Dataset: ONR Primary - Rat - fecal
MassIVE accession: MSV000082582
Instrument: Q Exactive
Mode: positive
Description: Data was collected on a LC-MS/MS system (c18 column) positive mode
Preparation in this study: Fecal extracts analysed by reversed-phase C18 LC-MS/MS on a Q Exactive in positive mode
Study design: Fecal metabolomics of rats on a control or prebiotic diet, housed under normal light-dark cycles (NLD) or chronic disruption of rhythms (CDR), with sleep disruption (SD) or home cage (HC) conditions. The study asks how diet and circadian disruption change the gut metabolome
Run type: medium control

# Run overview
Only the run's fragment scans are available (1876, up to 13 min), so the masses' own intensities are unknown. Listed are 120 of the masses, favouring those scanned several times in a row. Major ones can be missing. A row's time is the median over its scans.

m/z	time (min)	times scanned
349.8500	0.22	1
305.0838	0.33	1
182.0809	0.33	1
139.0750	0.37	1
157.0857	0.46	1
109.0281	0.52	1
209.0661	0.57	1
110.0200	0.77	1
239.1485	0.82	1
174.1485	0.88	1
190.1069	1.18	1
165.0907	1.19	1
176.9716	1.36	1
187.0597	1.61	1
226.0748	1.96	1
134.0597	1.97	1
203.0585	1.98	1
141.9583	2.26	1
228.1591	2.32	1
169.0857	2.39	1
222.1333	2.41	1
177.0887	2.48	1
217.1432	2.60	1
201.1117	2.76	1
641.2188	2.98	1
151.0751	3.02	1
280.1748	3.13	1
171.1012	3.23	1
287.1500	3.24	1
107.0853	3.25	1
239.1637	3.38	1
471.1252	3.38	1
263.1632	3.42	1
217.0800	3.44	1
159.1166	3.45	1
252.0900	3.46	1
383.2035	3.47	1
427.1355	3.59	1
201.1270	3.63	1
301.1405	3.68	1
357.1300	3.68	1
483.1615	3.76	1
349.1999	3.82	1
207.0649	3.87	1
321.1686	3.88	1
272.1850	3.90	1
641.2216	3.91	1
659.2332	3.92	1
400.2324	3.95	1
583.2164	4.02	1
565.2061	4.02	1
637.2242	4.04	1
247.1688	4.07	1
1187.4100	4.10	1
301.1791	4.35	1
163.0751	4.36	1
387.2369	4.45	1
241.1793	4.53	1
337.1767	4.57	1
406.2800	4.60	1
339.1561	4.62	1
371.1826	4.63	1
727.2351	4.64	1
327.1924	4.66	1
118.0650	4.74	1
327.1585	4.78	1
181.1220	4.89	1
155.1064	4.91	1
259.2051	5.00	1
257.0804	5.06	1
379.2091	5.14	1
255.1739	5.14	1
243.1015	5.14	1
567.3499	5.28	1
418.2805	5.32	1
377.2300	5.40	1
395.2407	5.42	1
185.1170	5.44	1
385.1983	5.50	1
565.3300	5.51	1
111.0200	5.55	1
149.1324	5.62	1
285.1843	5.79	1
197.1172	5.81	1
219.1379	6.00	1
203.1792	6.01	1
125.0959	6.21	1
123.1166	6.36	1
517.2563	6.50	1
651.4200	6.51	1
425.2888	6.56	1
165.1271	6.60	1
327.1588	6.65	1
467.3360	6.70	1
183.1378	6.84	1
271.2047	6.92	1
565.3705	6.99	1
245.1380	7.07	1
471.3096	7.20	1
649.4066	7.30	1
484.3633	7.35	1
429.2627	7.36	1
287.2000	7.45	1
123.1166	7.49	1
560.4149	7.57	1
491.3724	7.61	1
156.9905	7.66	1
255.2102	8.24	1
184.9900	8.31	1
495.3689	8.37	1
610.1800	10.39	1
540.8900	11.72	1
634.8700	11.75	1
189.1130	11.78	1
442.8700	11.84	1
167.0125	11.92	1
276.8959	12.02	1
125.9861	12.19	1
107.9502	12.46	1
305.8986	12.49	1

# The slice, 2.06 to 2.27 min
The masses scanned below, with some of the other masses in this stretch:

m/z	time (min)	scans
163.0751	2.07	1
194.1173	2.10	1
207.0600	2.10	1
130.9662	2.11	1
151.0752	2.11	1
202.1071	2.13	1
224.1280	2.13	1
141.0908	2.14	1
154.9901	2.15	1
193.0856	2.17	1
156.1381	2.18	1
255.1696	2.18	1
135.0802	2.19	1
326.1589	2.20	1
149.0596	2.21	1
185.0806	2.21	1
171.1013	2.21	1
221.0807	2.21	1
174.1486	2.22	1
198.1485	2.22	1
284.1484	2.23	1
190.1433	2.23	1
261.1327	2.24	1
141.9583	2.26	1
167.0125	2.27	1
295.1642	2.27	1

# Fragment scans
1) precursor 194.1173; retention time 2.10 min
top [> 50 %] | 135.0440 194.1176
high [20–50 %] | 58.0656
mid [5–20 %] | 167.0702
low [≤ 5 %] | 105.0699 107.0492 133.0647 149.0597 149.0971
Tentatively (4-carboxyphenyl)methyl-trimethylazanium, C[N+](C)(C)Cc1ccc(C(=O)O)cc1 or a related isomer (C11H16NO2, [M]+).
Ranked candidates for C11H16NO2 [M]+:
  (4-carboxyphenyl)methyl-trimethylazanium, C[N+](C)(C)Cc1ccc(C(=O)O)cc1: 0.46
  (3-carboxyphenyl)methyl-trimethylazanium, C[N+](C)(C)Cc1cccc(C(=O)O)c1: 0.06
  something else: 0.48
Fragment ions:
  194.1176 C11H16NO2+ (precursor)
  149.0597 C9H9O2+ (loss of C2H7N)
  135.0440 C8H7O2+ (loss of C3H9N)
  133.0647 C9H9O+ (loss of C2H7NO)
  107.0492 C7H7O+ (loss of C4H9NO)
  105.0699 C8H9+ (loss of C3H7NO2)
  58.0656 C3H8N+

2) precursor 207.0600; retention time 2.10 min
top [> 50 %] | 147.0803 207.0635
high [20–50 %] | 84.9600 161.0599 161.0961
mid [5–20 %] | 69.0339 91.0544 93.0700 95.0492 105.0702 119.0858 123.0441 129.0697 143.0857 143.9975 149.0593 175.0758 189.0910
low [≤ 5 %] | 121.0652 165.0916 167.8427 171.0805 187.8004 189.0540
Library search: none. Formula: undetermined. By mass alone: 129.0697 C10H9+, 119.0858 C9H11+, 105.0702 C8H9+, 95.0492 C6H7O+, 93.0700 C7H9+, 91.0544 C7H7+, 69.0339 C4H5O+.

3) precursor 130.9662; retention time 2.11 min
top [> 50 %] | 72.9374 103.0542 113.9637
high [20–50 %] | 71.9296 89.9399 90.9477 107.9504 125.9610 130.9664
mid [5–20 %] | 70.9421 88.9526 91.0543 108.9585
Likely inorganic or metal-containing ion.

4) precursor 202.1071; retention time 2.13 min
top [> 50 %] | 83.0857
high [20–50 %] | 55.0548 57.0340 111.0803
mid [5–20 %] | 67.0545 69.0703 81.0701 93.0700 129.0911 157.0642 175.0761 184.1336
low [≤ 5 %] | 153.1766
Composition C9H16NO4+; not identified further.
Fragment ions:
  129.0911 C7H13O2+ (loss of C2H3NO2)
  111.0803 C7H11O+ (loss of C2H5NO3)
  93.0700 C7H9+
  83.0857 C6H11+
  81.0701 C6H9+
  69.0703 C5H9+
  67.0545 C5H7+
  57.0340 C3H5O+
  55.0548 C4H7+

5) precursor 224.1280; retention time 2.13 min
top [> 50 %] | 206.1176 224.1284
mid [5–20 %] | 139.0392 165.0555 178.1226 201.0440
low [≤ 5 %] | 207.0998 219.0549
Composition C12H18NO3+; not identified further.
Fragment ions:
  224.1284 C12H18NO3+ (precursor)
  206.1176 C12H16NO2+ (loss of H2O)
  178.1226 C11H16NO+ (loss of CH2O2)
  165.0555 C9H9O3+ (loss of C3H9N)
  139.0392 C7H7O3+ (loss of C5H11N)

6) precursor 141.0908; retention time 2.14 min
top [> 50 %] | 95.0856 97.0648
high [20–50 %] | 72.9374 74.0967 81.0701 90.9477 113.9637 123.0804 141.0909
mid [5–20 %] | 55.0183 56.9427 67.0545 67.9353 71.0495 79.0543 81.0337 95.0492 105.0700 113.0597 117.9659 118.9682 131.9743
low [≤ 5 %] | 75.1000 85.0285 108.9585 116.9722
Composition C8H13O2+; not identified further.
Fragment ions:
  141.0909 C8H13O2+ (precursor)
  123.0804 C8H11O+ (loss of H2O)
  113.0597 C6H9O2+ (loss of C2H4)
  105.0700 C8H9+ (loss of 2 H2O)
  97.0648 C6H9O+ (loss of C2H4O)
  95.0856 C7H11+ (loss of CH2O2)
  95.0492 C6H7O+ (loss of C2H6O)
  85.0285 C4H5O2+ (loss of C4H8)
  81.0701 C6H9+ (loss of C2H4O2)
  81.0337 C5H5O+ (loss of C3H8O)
  79.0543 C6H7+ (loss of C2H6O2)
  71.0495 C4H7O+ (loss of C4H6O)
  67.0545 C5H7+ (loss of C3H6O2)
  55.0183 C3H3O+ (loss of C5H10O)

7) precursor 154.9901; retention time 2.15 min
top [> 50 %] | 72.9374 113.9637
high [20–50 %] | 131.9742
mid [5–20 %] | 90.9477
Likely inorganic or metal-containing ion.

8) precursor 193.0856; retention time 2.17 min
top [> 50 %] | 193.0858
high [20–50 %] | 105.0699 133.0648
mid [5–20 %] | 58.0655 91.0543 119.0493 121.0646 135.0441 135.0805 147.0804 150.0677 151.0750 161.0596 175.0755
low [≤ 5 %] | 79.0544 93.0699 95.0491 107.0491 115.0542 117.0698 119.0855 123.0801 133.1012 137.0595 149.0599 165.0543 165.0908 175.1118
Composition C11H13O3+; not identified further.
Fragment ions:
  193.0858 C11H13O3+ (precursor)
  175.0755 C11H11O2+ (loss of H2O)
  165.0908 C10H13O2+ (loss of CO)
  165.0543 C9H9O3+ (loss of C2H4)
  161.0596 C10H9O2+ (loss of CH4O)
  151.0750 C9H11O2+ (loss of C2H2O)
  150.0677 C9H10O2+•
  149.0599 C9H9O2+ (loss of C2H4O)
  147.0804 C10H11O+ (loss of CH2O2)
  137.0595 C8H9O2+ (loss of C3H4O)
  135.0805 C9H11O+ (loss of C2H2O2)
  135.0441 C8H7O2+ (loss of C3H6O)
  133.0648 C9H9O+ (loss of C2H4O2)
  123.0801 C8H11O+ (loss of C3H2O2)
  121.0646 C8H9O+ (loss of C3H4O2)
  119.0855 C9H11+ (loss of C2H2O3)
  119.0493 C8H7O+ (loss of C3H6O2)
  117.0698 C9H9+ (loss of C2H4O3)
  115.0542 C9H7+ (loss of C2H6O3)
  107.0491 C7H7O+ (loss of C4H6O2)
  105.0699 C8H9+ (loss of C3H4O3)
  95.0491 C6H7O+ (loss of C5H6O2)
  93.0699 C7H9+
  91.0543 C7H7+
  79.0544 C6H7+

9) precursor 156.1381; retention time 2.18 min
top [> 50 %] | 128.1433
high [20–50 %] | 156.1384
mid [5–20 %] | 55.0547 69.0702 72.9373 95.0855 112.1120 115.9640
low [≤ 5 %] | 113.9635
Composition C9H18NO+; not identified further.
Fragment ions:
  156.1384 C9H18NO+ (precursor)
  128.1433 C8H18N+ (loss of CO)
  112.1120 C7H14N+ (loss of C2H4O)
  95.0855 C7H11+ (loss of C2H7NO)
  69.0702 C5H9+ (loss of C4H9NO)
  55.0547 C4H7+

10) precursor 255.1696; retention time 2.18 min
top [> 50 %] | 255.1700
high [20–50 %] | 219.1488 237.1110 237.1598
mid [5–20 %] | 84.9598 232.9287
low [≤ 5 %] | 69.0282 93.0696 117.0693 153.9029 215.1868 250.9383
Composition C13H23N2O3+; not identified further.
Fragment ions:
  255.1700 C13H23N2O3+ (precursor)
  237.1598 C13H21N2O2+ (loss of H2O)
  219.1488 C13H19N2O+ (loss of 2 H2O)
  117.0693 C9H9+
  93.0696 C7H9+

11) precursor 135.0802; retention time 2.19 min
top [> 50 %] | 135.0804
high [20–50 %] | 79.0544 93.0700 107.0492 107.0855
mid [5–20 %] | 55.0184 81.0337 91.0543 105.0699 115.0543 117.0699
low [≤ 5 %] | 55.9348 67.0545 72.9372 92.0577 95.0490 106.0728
Composition C9H11O+; not identified further.
Fragment ions:
  135.0804 C9H11O+ (precursor)
  117.0699 C9H9+ (loss of H2O)
  107.0855 C8H11+ (loss of CO)
  107.0492 C7H7O+ (loss of C2H4)
  105.0699 C8H9+ (loss of CH2O)
  95.0490 C6H7O+ (loss of C3H4)
  93.0700 C7H9+ (loss of C2H2O)
  91.0543 C7H7+ (loss of C2H4O)
  81.0337 C5H5O+ (loss of C4H6)
  79.0544 C6H7+ (loss of C3H4O)
  67.0545 C5H7+ (loss of C4H4O)
  55.0184 C3H3O+ (loss of C6H8)

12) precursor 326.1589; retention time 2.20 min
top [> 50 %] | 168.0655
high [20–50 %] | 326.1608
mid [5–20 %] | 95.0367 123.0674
Best ion formula, uncertain: C16H24NO6+.
Fragment ions:
  326.1608 C16H24NO6+ (precursor)
  168.0655 C8H10NO3+

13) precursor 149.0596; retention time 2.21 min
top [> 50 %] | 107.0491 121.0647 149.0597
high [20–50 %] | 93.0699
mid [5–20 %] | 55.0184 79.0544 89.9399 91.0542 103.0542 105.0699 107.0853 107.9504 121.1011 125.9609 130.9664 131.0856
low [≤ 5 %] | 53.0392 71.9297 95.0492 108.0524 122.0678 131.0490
Composition C9H9O2+; not identified further.
Fragment ions:
  149.0597 C9H9O2+ (precursor)
  131.0490 C9H7O+ (loss of H2O)
  121.0647 C8H9O+ (loss of CO)
  107.0491 C7H7O+ (loss of C2H2O)
  105.0699 C8H9+ (loss of CO2)
  103.0542 C8H7+ (loss of CH2O2)
  95.0492 C6H7O+ (loss of C3H2O)
  93.0699 C7H9+ (loss of C2O2)
  91.0542 C7H7+ (loss of C2H2O2)
  79.0544 C6H7+ (loss of C3H2O2)
  55.0184 C3H3O+ (loss of C6H6O)
  53.0392 C4H5+ (loss of C5H4O2)

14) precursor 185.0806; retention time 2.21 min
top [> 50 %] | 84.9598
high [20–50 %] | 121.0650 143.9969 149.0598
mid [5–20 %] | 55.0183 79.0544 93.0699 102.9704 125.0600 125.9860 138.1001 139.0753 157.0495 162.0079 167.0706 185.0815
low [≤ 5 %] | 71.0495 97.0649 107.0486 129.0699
Composition C9H13O4+; not identified further. Much of the strong signal is not assigned to this ion.

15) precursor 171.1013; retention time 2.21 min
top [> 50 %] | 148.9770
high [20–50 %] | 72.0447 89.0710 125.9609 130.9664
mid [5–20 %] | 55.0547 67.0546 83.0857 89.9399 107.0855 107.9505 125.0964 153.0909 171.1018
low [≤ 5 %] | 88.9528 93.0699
C9H15O3+; most likely C9H14O3 as [M+H]+. No structure assigned. Much of the strong signal is not assigned to this ion.

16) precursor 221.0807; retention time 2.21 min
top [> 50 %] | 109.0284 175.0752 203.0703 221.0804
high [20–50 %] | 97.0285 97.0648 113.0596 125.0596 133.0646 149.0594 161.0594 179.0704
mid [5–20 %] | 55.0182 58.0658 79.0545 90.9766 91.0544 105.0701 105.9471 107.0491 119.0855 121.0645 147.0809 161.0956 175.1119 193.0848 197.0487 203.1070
Composition C12H13O4+; not identified further.
Fragment ions:
  221.0804 C12H13O4+ (precursor)
  203.0703 C12H11O3+ (loss of H2O)
  179.0704 C10H11O3+ (loss of C2H2O)
  175.0752 C11H11O2+ (loss of CH2O2)
  161.0594 C10H9O2+ (loss of C2H4O2)
  149.0594 C9H9O2+ (loss of C3H4O2)
  147.0809 C10H11O+ (loss of C2H2O3)
  133.0646 C9H9O+ (loss of C3H4O3)
  125.0596 C7H9O2+ (loss of C5H4O2)
  121.0645 C8H9O+
  119.0855 C9H11+
  113.0596 C6H9O2+
  109.0284 C6H5O2+
  107.0491 C7H7O+
  105.0701 C8H9+
  97.0648 C6H9O+
  97.0285 C5H5O2+
  91.0544 C7H7+
  79.0545 C6H7+
  55.0182 C3H3O+

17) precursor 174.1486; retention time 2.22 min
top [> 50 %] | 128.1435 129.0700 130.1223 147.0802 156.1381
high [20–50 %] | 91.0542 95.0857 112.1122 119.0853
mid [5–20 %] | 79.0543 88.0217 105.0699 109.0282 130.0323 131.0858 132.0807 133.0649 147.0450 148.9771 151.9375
C9H20NO2+; most likely C9H19NO2 as [M+H]+. No structure assigned.
Fragment ions:
  156.1381 C9H18NO+ (loss of H2O)
  130.1223 C7H16NO+ (loss of C2H4O)
  128.1435 C8H18N+ (loss of CH2O2)
  112.1122 C7H14N+ (loss of C2H6O2)
  95.0857 C7H11+
  91.0542 C7H7+
  79.0543 C6H7+

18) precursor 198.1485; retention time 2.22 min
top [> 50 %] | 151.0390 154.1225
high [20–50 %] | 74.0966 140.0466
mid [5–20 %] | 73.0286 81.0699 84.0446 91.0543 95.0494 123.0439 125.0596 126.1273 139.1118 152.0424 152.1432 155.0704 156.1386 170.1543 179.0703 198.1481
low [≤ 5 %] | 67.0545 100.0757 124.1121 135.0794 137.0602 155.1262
Composition C11H20NO2+; not identified further.
Fragment ions:
  198.1481 C11H20NO2+ (precursor)
  170.1543 C10H20NO+ (loss of CO)
  156.1386 C9H18NO+ (loss of C2H2O)
  154.1225 C9H16NO+ (loss of C2H4O)
  152.1432 C10H18N+ (loss of CH2O2)
  139.1118 C9H15O+ (loss of C2H5NO)
  135.0794 C9H11O+
  126.1273 C8H16N+ (loss of C3H4O2)
  125.0596 C7H9O2+ (loss of C4H11N)
  124.1121 C8H14N+ (loss of C3H6O2)
  100.0757 C5H10NO+ (loss of C6H10O)
  95.0494 C6H7O+
  91.0543 C7H7+
  84.0446 C4H6NO+
  81.0699 C6H9+
  74.0966 C4H12N+
  73.0286 C3H5O2+
  67.0545 C5H7+

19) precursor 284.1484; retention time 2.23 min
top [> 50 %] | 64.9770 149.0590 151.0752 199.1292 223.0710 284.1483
Best ion formula, uncertain: C14H22NO5+. A better scan would help confirm this.

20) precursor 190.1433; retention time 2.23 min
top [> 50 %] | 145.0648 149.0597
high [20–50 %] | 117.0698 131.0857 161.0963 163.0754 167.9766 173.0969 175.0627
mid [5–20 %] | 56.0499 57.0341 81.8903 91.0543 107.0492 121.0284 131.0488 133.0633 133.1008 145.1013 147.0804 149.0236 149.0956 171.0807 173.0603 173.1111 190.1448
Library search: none. Formula: undetermined. By mass alone: 56.0499 C3H6N+.

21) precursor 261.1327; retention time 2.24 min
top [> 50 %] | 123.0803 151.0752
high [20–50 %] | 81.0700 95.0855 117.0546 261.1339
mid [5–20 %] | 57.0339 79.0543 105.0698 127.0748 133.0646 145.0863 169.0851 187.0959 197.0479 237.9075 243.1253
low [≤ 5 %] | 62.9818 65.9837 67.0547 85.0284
Composition C12H21O6+; not identified further.
Fragment ions:
  261.1339 C12H21O6+ (precursor)
  187.0959 C9H15O4+ (loss of C3H6O2)
  169.0851 C9H13O3+ (loss of C3H8O3)
  151.0752 C9H11O2+
  145.0863 C7H13O3+
  133.0646 C9H9O+
  127.0748 C7H11O2+
  123.0803 C8H11O+
  117.0546 C5H9O3+
  105.0698 C8H9+
  95.0855 C7H11+
  85.0284 C4H5O2+
  81.0700 C6H9+
  79.0543 C6H7+
  67.0547 C5H7+
  57.0339 C3H5O+

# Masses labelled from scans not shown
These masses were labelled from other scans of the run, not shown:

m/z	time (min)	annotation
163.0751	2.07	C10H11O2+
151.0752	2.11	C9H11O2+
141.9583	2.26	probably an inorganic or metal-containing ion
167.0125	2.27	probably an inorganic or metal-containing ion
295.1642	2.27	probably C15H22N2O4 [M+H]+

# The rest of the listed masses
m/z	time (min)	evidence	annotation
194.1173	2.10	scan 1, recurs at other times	tentatively (4-carboxyphenyl)methyl-trimethylazanium or an isomer, C11H16NO2 [M]+, usually a lab contaminant (perhaps background, or a peak's tail)
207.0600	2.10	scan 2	unlabelled
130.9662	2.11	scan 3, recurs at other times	probably an inorganic or metal-containing ion (perhaps background, or a peak's tail)
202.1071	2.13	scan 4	C9H16NO4+
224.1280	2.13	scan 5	C12H18NO3+
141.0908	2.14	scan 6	C8H13O2+
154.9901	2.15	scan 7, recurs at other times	probably an inorganic or metal-containing ion (perhaps background, or a peak's tail)
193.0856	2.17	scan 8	C11H13O3+
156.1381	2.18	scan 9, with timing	probably [M+H-H2O]+ of the molecule that gives 174.1486 (C9H19NO2)
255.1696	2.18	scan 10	C13H23N2O3+
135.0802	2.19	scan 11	C9H11O+
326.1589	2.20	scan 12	tentatively C16H24NO6+
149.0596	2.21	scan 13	C9H9O2+
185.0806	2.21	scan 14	probably C9H13O4+ (the spectrum may be mixed)
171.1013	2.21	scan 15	probably C9H14O3 [M+H]+ (the spectrum may be mixed)
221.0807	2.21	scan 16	C12H13O4+
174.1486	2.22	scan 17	probably C9H19NO2 [M+H]+
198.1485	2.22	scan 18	C11H20NO2+
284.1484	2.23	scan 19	tentatively C14H22NO5+
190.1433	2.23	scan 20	unlabelled
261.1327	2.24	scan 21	C12H21O6+

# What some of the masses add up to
- At 2.22 min, 2 masses probably come from one molecule, C9H19NO2: 174.1486 [M+H]+ and 156.1381 [M+H-H2O]+.